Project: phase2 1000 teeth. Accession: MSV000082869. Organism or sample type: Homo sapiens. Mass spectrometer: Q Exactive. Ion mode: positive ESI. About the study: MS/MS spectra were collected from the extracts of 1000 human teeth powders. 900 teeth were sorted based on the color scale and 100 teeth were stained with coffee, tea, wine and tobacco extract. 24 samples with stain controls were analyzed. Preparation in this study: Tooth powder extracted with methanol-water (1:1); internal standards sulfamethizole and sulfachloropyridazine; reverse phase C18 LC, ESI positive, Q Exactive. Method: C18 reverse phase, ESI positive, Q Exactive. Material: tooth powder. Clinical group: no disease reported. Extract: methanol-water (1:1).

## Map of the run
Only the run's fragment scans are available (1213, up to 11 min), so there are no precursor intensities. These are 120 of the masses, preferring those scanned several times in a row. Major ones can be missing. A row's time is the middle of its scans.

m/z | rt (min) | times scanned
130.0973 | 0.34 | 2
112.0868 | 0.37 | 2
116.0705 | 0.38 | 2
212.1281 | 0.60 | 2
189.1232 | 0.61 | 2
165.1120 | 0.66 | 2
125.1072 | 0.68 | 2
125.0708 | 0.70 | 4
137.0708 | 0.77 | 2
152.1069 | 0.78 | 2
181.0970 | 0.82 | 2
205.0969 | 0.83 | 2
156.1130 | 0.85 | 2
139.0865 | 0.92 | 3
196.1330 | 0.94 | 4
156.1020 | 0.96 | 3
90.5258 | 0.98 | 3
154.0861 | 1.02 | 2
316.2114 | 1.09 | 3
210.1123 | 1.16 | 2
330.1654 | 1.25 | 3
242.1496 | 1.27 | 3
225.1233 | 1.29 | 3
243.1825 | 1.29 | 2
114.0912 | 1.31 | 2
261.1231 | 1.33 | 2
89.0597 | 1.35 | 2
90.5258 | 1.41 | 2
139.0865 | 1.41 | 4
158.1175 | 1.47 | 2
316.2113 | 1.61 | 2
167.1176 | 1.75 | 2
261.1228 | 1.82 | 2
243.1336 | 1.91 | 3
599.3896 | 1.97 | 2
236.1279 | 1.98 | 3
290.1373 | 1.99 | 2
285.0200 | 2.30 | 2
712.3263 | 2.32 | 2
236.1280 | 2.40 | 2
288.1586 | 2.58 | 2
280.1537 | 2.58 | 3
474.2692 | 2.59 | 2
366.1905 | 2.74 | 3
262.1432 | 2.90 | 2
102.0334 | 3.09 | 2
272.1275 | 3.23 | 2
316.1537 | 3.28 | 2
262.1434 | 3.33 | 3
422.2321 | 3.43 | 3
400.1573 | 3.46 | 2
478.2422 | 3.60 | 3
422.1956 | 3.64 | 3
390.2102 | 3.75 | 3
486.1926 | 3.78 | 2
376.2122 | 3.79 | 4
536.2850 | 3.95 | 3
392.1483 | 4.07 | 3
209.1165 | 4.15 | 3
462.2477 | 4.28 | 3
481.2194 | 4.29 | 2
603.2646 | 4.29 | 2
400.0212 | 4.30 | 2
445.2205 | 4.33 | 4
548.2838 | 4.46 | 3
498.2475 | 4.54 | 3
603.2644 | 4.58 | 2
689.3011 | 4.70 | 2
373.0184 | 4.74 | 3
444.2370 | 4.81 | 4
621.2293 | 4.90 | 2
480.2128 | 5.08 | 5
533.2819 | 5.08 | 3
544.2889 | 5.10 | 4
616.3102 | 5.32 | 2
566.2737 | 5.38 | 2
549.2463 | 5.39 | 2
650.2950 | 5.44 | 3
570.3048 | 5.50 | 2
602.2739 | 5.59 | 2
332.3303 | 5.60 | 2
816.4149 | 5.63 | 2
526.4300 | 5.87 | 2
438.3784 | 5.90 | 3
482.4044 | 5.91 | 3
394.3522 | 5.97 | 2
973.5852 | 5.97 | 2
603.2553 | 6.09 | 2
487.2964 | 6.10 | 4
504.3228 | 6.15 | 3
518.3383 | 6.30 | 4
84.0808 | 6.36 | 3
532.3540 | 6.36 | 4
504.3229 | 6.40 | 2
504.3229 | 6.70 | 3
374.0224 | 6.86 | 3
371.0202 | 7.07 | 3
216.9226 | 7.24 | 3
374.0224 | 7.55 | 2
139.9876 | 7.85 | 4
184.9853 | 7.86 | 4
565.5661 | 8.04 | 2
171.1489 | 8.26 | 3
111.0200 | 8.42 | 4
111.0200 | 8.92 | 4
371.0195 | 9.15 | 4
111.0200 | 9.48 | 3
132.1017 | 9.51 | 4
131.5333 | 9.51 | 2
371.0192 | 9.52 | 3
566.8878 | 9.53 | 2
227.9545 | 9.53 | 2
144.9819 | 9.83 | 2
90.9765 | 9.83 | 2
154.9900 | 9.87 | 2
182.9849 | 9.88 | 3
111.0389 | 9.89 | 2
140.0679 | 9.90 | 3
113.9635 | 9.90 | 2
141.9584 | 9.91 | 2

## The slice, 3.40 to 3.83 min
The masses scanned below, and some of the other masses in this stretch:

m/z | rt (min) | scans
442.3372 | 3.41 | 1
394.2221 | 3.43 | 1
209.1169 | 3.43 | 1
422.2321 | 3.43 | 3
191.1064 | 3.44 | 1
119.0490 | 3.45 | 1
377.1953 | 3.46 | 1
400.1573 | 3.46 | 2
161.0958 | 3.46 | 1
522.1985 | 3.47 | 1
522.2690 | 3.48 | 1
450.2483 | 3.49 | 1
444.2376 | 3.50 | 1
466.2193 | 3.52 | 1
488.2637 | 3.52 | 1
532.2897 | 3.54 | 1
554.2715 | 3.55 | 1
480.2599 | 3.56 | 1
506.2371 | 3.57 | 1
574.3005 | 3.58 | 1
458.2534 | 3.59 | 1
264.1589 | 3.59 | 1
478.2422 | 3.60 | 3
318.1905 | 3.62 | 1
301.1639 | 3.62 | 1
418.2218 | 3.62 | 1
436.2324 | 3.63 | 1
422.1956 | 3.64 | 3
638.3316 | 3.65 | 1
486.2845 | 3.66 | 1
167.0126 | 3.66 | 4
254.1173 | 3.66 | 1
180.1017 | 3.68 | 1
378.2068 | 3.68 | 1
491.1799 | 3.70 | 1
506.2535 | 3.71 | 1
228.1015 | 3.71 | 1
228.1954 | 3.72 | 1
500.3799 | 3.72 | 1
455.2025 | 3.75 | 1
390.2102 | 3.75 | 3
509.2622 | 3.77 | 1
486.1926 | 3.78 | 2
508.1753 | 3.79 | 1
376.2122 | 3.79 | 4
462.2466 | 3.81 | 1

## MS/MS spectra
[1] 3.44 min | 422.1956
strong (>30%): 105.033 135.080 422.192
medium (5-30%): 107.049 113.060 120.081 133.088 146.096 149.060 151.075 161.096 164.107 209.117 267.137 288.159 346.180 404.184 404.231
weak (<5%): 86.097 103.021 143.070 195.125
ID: Likely formula C25H27NO5 ([M+H]+, ion C25H28NO5+). This scan alone may not settle the call. Confidence 0.85.
Peak formulas, by exact mass:
  86.097: C5H12N+
  105.033: C7H5O+
  107.049: C7H7O+
  113.060: C6H9O2+
  120.081: C8H10N+
  135.080: C9H11O+
  143.070: C7H11O3+
  146.096: C10H12N+
  149.060: C9H9O2+
  151.075: C9H11O2+
  161.096: C11H13O+
  164.107: C10H14NO+
  209.117: C12H17O3+
  267.137: C18H19O2+
  288.159: C17H22NO3+
  346.180: C23H24NO2+
  404.184: C25H26NO4+
  422.192: C25H28NO5+ (precursor)

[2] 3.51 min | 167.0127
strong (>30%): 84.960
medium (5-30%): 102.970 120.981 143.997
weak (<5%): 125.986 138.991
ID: Reads as inorganic or metal-containing ion. Confidence 0.80.

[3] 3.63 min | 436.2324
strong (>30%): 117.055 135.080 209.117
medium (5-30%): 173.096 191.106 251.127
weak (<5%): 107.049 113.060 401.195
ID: Likely formula C23H30O7 ([M+NH4]+, ion C23H34NO7+). Confidence 1.00. Class: Benzene and substituted derivatives.
Peak formulas, by exact mass:
  117.055: C5H9O3+
  135.080: C9H11O+
  173.096: C12H13O+
  191.106: C12H15O2+
  209.117: C12H17O3+
  251.127: C14H19O4+
Candidates for C23H30O7 [M+NH4]+, with the chance of each:
  0.20 CC(=O)OCC(O)COc1ccc(C(C)(C)c2ccc(OCC(O)CO)cc2)cc1 (in silico)
  0.04 CC(=O)OC(CO)COc1ccc(C(C)(C)c2ccc(OCC(O)CO)cc2)cc1 (in silico)
  0.76 not listed

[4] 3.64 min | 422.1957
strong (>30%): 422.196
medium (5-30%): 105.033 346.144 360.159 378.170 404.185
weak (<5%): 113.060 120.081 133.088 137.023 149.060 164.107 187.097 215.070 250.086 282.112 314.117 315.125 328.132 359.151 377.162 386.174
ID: Likely formula C25H27NO5 ([M+H]+, ion C25H28NO5+). Confidence 0.97. Class: Benzene and substituted derivatives.
Peak formulas, by exact mass:
  105.033: C7H5O+
  113.060: C6H9O2+
  120.081: C8H10N+
  137.023: C7H5O3+
  149.060: C9H9O2+
  164.107: C10H14NO+
  187.097: C9H15O4+
  215.070: C13H11O3+
  250.086: C16H12NO2+
  282.112: C17H16NO3+
  328.132: C22H18NO2+
  346.144: C22H20NO3+
  359.151: C23H21NO3+•
  360.159: C23H22NO3+
  377.162: C23H23NO4+•
  378.170: C23H24NO4+
  386.174: C25H24NO3+
  404.185: C25H26NO4+
  422.196: C25H28NO5+ (precursor)

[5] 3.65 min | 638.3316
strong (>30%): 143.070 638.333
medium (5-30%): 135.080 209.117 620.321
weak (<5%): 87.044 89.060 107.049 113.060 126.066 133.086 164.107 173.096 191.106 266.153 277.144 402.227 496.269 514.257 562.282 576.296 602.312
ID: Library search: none. Tentative formulas, best first: C36H48NO9+ 0.64; C37H44N5O5+ 0.16. Assuming C36H48NO9+: fragment formulas: 620.321 C36H46NO8+, 602.312 C36H44NO7+, 576.296 C34H42NO7+, 562.282 C33H40NO7+, 496.269 C29H38NO6+, 209.117 C12H17O3+, 173.096 C12H13O+, 143.070 C7H11O3+, 135.080 C9H11O+, 113.060 C6H9O2+, 87.044 C4H7O2+. Neutral losses: H2O to 620.321.

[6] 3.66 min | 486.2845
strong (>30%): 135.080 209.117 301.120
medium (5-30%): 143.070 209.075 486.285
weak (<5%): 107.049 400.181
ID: Tentative composition C28H40NO6+. Confidence 0.74. Class: Benzene and substituted derivatives.
Peak formulas, by exact mass:
  107.049: C7H7O+
  135.080: C9H11O+
  143.070: C7H11O3+
  209.117: C12H17O3+
  486.285: C28H40NO6+ (precursor)

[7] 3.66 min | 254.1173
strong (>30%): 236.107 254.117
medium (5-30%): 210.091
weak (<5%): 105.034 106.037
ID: Likely formula C16H15NO2 ([M+H]+, ion C16H16NO2+). Confidence 0.91.
Peak formulas, by exact mass:
  210.091: C14H12NO+
  236.107: C16H14NO+
  254.117: C16H16NO2+ (precursor)

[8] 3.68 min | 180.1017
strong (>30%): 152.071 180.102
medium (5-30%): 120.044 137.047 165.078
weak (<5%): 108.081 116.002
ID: Tentatively ethyl 4-(methylamino)benzoate, CCOC(=O)c1ccc(NC)cc1 (C10H13NO2, [M+H]+). Confidence 0.54. Class: Benzene and substituted derivatives.
Peak formulas, by exact mass:
  120.044: C7H6NO+
  137.047: C7H7NO2+•
  152.071: C8H10NO2+
  165.078: C9H11NO2+•
  180.102: C10H14NO2+ (precursor)
Candidates for C10H13NO2 [M+H]+, with the chance of each:
  0.54 ethyl 4-(methylamino)benzoate, CCOC(=O)c1ccc(NC)cc1
  0.46 not listed

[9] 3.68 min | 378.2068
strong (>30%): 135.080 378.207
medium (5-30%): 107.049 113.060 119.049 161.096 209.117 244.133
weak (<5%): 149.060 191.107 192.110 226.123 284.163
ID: Tentative composition C24H28NO3+. Confidence 0.58.
Peak formulas, by exact mass:
  107.049: C7H7O+
  113.060: C6H9O2+
  119.049: C8H7O+
  135.080: C9H11O+
  161.096: C11H13O+
  191.107: C12H15O2+
  209.117: C12H17O3+
  226.123: C15H16NO+
  244.133: C15H18NO2+
  378.207: C24H28NO3+ (precursor)
Candidates for C24H27NO3 [M+H]+, with the chance of each:
  0.44 CCOc1ccc(C=C2CN(C)CC(=Cc3ccc(OCC)cc3)C2=O)cc1
  0.56 not listed

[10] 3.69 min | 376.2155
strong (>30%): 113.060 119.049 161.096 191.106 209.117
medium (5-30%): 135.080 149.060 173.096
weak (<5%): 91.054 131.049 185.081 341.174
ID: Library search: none. Tentative formulas, best first: C18H34NO5S+ 0.45.

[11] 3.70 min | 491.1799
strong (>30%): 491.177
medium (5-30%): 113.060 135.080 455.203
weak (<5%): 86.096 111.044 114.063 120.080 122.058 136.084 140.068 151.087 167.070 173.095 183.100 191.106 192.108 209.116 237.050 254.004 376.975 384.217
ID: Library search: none. Formula: undetermined. Neutral losses: HCl to 455.203. By mass alone: 151.087 C8H11N2O+, 120.080 C8H10N+, 86.096 C5H12N+.

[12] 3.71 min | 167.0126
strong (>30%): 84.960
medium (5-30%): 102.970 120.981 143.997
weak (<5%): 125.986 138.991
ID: Reads as inorganic or metal-containing ion. Confidence 0.80.

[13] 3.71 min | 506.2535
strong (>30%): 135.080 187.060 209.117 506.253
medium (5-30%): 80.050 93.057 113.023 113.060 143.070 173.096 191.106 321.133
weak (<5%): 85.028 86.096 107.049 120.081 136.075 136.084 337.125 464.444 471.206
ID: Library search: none. Tentative formulas, best first: C30H36NO6+ 0.42; C25H41NNaO6S+ 0.09. By mass alone: 143.070 C7H11O3+, 113.023 C5H5O3+, 80.050 C5H6N+.

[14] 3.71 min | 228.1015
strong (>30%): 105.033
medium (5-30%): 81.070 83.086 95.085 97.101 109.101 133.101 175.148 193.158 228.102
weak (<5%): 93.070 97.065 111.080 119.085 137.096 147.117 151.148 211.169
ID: The ion is C14H14NO2+. Confidence 0.94.
Peak formulas, by exact mass:
  81.070: C6H9+
  105.033: C7H5O+
  119.085: C9H11+
  228.102: C14H14NO2+ (precursor)

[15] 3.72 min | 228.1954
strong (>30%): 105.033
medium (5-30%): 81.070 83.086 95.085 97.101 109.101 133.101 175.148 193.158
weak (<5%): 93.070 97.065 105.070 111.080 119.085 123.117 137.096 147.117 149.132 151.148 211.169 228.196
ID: The ion is C13H26NO2+.

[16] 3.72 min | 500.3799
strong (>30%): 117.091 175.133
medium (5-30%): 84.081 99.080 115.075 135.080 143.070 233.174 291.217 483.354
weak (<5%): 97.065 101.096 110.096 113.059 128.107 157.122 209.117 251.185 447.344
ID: [M+NH4]+ of C24H50O9, probably PPG (8), CC(O)COC(C)COC(C)COC(C)COC(C)COC(C)COC(C)COC(C)CO. Confidence 0.76. Class: Organooxygen compounds.
Peak formulas, by exact mass:
  99.080: C6H11O+
  101.096: C6H13O+
  115.075: C6H11O2+
  117.091: C6H13O2+
  135.080: C9H11O+
  143.070: C7H11O3+
  175.133: C9H19O3+
  233.174: C12H25O4+
  483.354: C24H51O9+
Candidates for C24H50O9 [M+NH4]+, with the chance of each:
  0.76 PPG (8), CC(O)COC(C)COC(C)COC(C)COC(C)COC(C)COC(C)COC(C)CO
  0.05 OCCCOCCCOCCCOCCCOCCCOCCCOCCCOCCCO
  0.04 CC(O)COC(C)COC(C)COC(C)COCC(C)OCC(C)OCC(C)OCC(C)O
  0.15 not listed

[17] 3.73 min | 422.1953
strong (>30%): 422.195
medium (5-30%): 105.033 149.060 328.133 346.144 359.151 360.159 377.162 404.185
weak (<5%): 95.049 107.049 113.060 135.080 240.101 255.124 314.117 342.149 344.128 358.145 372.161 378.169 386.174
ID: The ion is C25H28NO5+. Confidence 0.98. Class: Benzene and substituted derivatives.
Peak formulas, by exact mass:
  105.033: C7H5O+
  113.060: C6H9O2+
  135.080: C9H11O+
  149.060: C9H9O2+
  240.101: C15H14NO2+
  255.124: C13H19O5+
  328.133: C22H18NO2+
  342.149: C23H20NO2+
  344.128: C22H18NO3+
  346.144: C22H20NO3+
  358.145: C23H20NO3+
  359.151: C23H21NO3+•
  360.159: C23H22NO3+
  377.162: C23H23NO4+•
  378.169: C23H24NO4+
  386.174: C25H24NO3+
  404.185: C25H26NO4+
  422.195: C25H28NO5+ (precursor)

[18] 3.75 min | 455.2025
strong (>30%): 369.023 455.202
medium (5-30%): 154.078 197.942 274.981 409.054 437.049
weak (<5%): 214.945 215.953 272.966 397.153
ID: Tentative composition C24H32NaO7+. Another ion of the same compound would help confirm this.

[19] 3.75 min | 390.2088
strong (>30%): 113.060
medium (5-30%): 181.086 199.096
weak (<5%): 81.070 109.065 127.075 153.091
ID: Likely formula C18H28O8 ([M+NH4]+, ion C18H32NO8+). Confidence 0.99.
Peak formulas, by exact mass:
  113.060: C6H9O2+
  127.075: C7H11O2+
  153.091: C9H13O2+
  181.086: C10H13O3+
  199.096: C10H15O4+
Candidates for C18H28O8 [M+NH4]+, with the chance of each:
  0.08 C=C(C)C(=O)OCCOCCOCCOC(=O)C1CCCCC1C(=O)O (in silico)
  0.08 C=C(C)C(=O)OCCOCCOCCOC(=O)C1CCC(C(=O)O)CC1 (in silico)
  0.84 not listed

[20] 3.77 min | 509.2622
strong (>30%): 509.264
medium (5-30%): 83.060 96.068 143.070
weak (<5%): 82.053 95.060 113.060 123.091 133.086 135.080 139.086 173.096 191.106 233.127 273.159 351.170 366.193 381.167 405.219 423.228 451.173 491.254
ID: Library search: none. Tentative formulas, best first: C29H37N2O6+ 0.55. If right, neutral C29H36N2O6, [M+H]+. Assuming C29H37N2O6+: assigned ions: 491.254 C29H35N2O5+, 423.228 C25H31N2O4+, 405.219 C25H29N2O3+, 381.167 C23H25O5+, 351.170 C21H23N2O3+, 273.159 C16H21N2O2+, 233.127 C13H17N2O2+, 191.106 C12H15O2+, 173.096 C12H13O+, 143.070 C7H11O3+, 139.086 C7H11N2O+, 135.080 C9H11O+, 123.091 C7H11N2+, 113.060 C6H9O2+, 95.060 C5H7N2+, 83.060 C4H7N2+. Neutral losses: H2O to 491.254.

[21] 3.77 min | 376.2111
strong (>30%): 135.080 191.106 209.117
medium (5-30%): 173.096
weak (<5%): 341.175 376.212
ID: [M+NH4]+ of Bisphenol A (2,3-dihydroxypropyl) glycidyl ether (C21H26O5); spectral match. c1cc(OCC(O)CO)ccc1C(C)(C)c1ccc(OCC2CO2)cc1.
Peak formulas, by exact mass:
  135.080: C9H11O+
  173.096: C12H13O+
  191.106: C12H15O2+ (*C(C)(C)c1ccc(OCC2CO2)cc1)
  209.117: C12H17O3+ (*C(C)(C)c1ccc(OCC(O)CO)cc1)
  376.212: C21H30NO5+ (precursor)

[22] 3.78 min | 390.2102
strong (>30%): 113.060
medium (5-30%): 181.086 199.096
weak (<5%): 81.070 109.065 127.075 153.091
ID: Likely formula C18H28O8 ([M+NH4]+, ion C18H32NO8+). Confidence 0.99. Class: Carboxylic acids and derivatives.
Peak formulas, by exact mass:
  113.060: C6H9O2+
  181.086: C10H13O3+
  199.096: C10H15O4+
Candidates for C18H28O8 [M+NH4]+, with the chance of each:
  0.08 C=C(C)C(=O)OCCOCCOCCOC(=O)C1CCCCC1C(=O)O (in silico)
  0.08 C=C(C)C(=O)OCCOCCOCCOC(=O)C1CCC(C(=O)O)CC1 (in silico)
  0.84 not listed

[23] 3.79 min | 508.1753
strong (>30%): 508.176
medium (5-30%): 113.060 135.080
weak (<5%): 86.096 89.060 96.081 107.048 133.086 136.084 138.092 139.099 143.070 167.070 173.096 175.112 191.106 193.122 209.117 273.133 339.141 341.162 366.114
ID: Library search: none. Tentative formulas, best first: C19H30N3O13+ 0.25. By mass alone: 89.060 C4H9O2+.

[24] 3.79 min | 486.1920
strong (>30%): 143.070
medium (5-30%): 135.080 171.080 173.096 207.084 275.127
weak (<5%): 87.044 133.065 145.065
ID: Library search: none. Tentative formulas, best first: C26H32NO6S+ 0.14. By mass alone: 143.070 C7H11O3+.

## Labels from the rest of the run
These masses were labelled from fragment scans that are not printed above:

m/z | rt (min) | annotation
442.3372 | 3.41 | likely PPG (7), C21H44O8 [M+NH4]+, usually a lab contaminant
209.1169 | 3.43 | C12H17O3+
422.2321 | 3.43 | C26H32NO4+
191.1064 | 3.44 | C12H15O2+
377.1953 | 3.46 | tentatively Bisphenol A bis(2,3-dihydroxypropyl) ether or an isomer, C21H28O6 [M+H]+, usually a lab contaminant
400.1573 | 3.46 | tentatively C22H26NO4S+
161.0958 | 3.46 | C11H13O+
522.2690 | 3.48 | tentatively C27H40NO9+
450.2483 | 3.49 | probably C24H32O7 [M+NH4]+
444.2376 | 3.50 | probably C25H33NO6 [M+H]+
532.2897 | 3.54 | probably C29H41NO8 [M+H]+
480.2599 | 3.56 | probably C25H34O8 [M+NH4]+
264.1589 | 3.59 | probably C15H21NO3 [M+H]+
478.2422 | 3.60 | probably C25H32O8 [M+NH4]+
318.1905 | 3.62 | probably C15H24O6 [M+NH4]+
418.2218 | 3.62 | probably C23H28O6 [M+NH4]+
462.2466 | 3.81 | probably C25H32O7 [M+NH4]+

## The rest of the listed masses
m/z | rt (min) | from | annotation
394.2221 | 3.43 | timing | probably [M+NH4]+ of the molecule that gives 377.1953 (tentatively Bisphenol A bis(2,3-dihydroxypropyl) ether or an isomer), usually a lab contaminant
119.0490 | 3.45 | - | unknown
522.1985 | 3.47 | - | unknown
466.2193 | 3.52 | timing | probably [M+Na]+ of the molecule that gives 444.2376 (C25H33NO6)
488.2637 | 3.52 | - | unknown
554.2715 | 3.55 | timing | probably [M+Na]+ of the molecule that gives 532.2897 (C29H41NO8)
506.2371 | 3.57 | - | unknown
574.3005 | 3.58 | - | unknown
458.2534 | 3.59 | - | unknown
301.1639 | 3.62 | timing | probably [M+H]+ of the molecule that gives 318.1905 (C15H24O6)
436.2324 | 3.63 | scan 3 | probably C23H30O7 [M+NH4]+
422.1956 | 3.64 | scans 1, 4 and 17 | probably C25H27NO5 [M+H]+
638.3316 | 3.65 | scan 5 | unknown
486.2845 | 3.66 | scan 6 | tentatively C28H40NO6+
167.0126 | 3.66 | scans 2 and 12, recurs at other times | probably an inorganic or metal-containing ion (perhaps background, or a peak's tail)
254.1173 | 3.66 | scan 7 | probably C16H15NO2 [M+H]+
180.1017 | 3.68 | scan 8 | tentatively ethyl 4-(methylamino)benzoate, C10H13NO2 [M+H]+
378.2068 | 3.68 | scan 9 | tentatively C24H28NO3+
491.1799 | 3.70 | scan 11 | unknown
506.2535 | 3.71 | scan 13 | unknown
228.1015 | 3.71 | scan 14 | C14H14NO2+
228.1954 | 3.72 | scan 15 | probably C13H26NO2+
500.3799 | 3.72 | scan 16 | likely PPG (8), C24H50O9 [M+NH4]+, usually a lab contaminant
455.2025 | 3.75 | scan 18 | tentatively C24H32NaO7+
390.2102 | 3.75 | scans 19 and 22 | probably C18H28O8 [M+NH4]+
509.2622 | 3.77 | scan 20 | unknown
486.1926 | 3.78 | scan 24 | unknown
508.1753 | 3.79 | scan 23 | unknown
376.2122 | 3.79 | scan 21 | putatively Bisphenol A (2,3-dihydroxypropyl) glycidyl ether, C21H26O5 [M+NH4]+, usually a lab contaminant

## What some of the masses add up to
- At 3.46 min, 2 masses probably come from one molecule, tentatively Bisphenol A bis(2,3-dihydroxypropyl) ether or an isomer (C21H28O6), usually a lab contaminant: 377.1953 [M+H]+ and 394.2221 [M+NH4]+.
- At 3.50 min, 2 masses probably come from one molecule, C25H33NO6: 444.2376 [M+H]+ and 466.2193 [M+Na]+.
- At 3.54 min, 2 masses probably come from one molecule, C29H41NO8: 532.2897 [M+H]+ and 554.2715 [M+Na]+.
- At 3.62 min, 2 masses probably come from one molecule, C15H24O6: 318.1905 [M+NH4]+ and 301.1639 [M+H]+.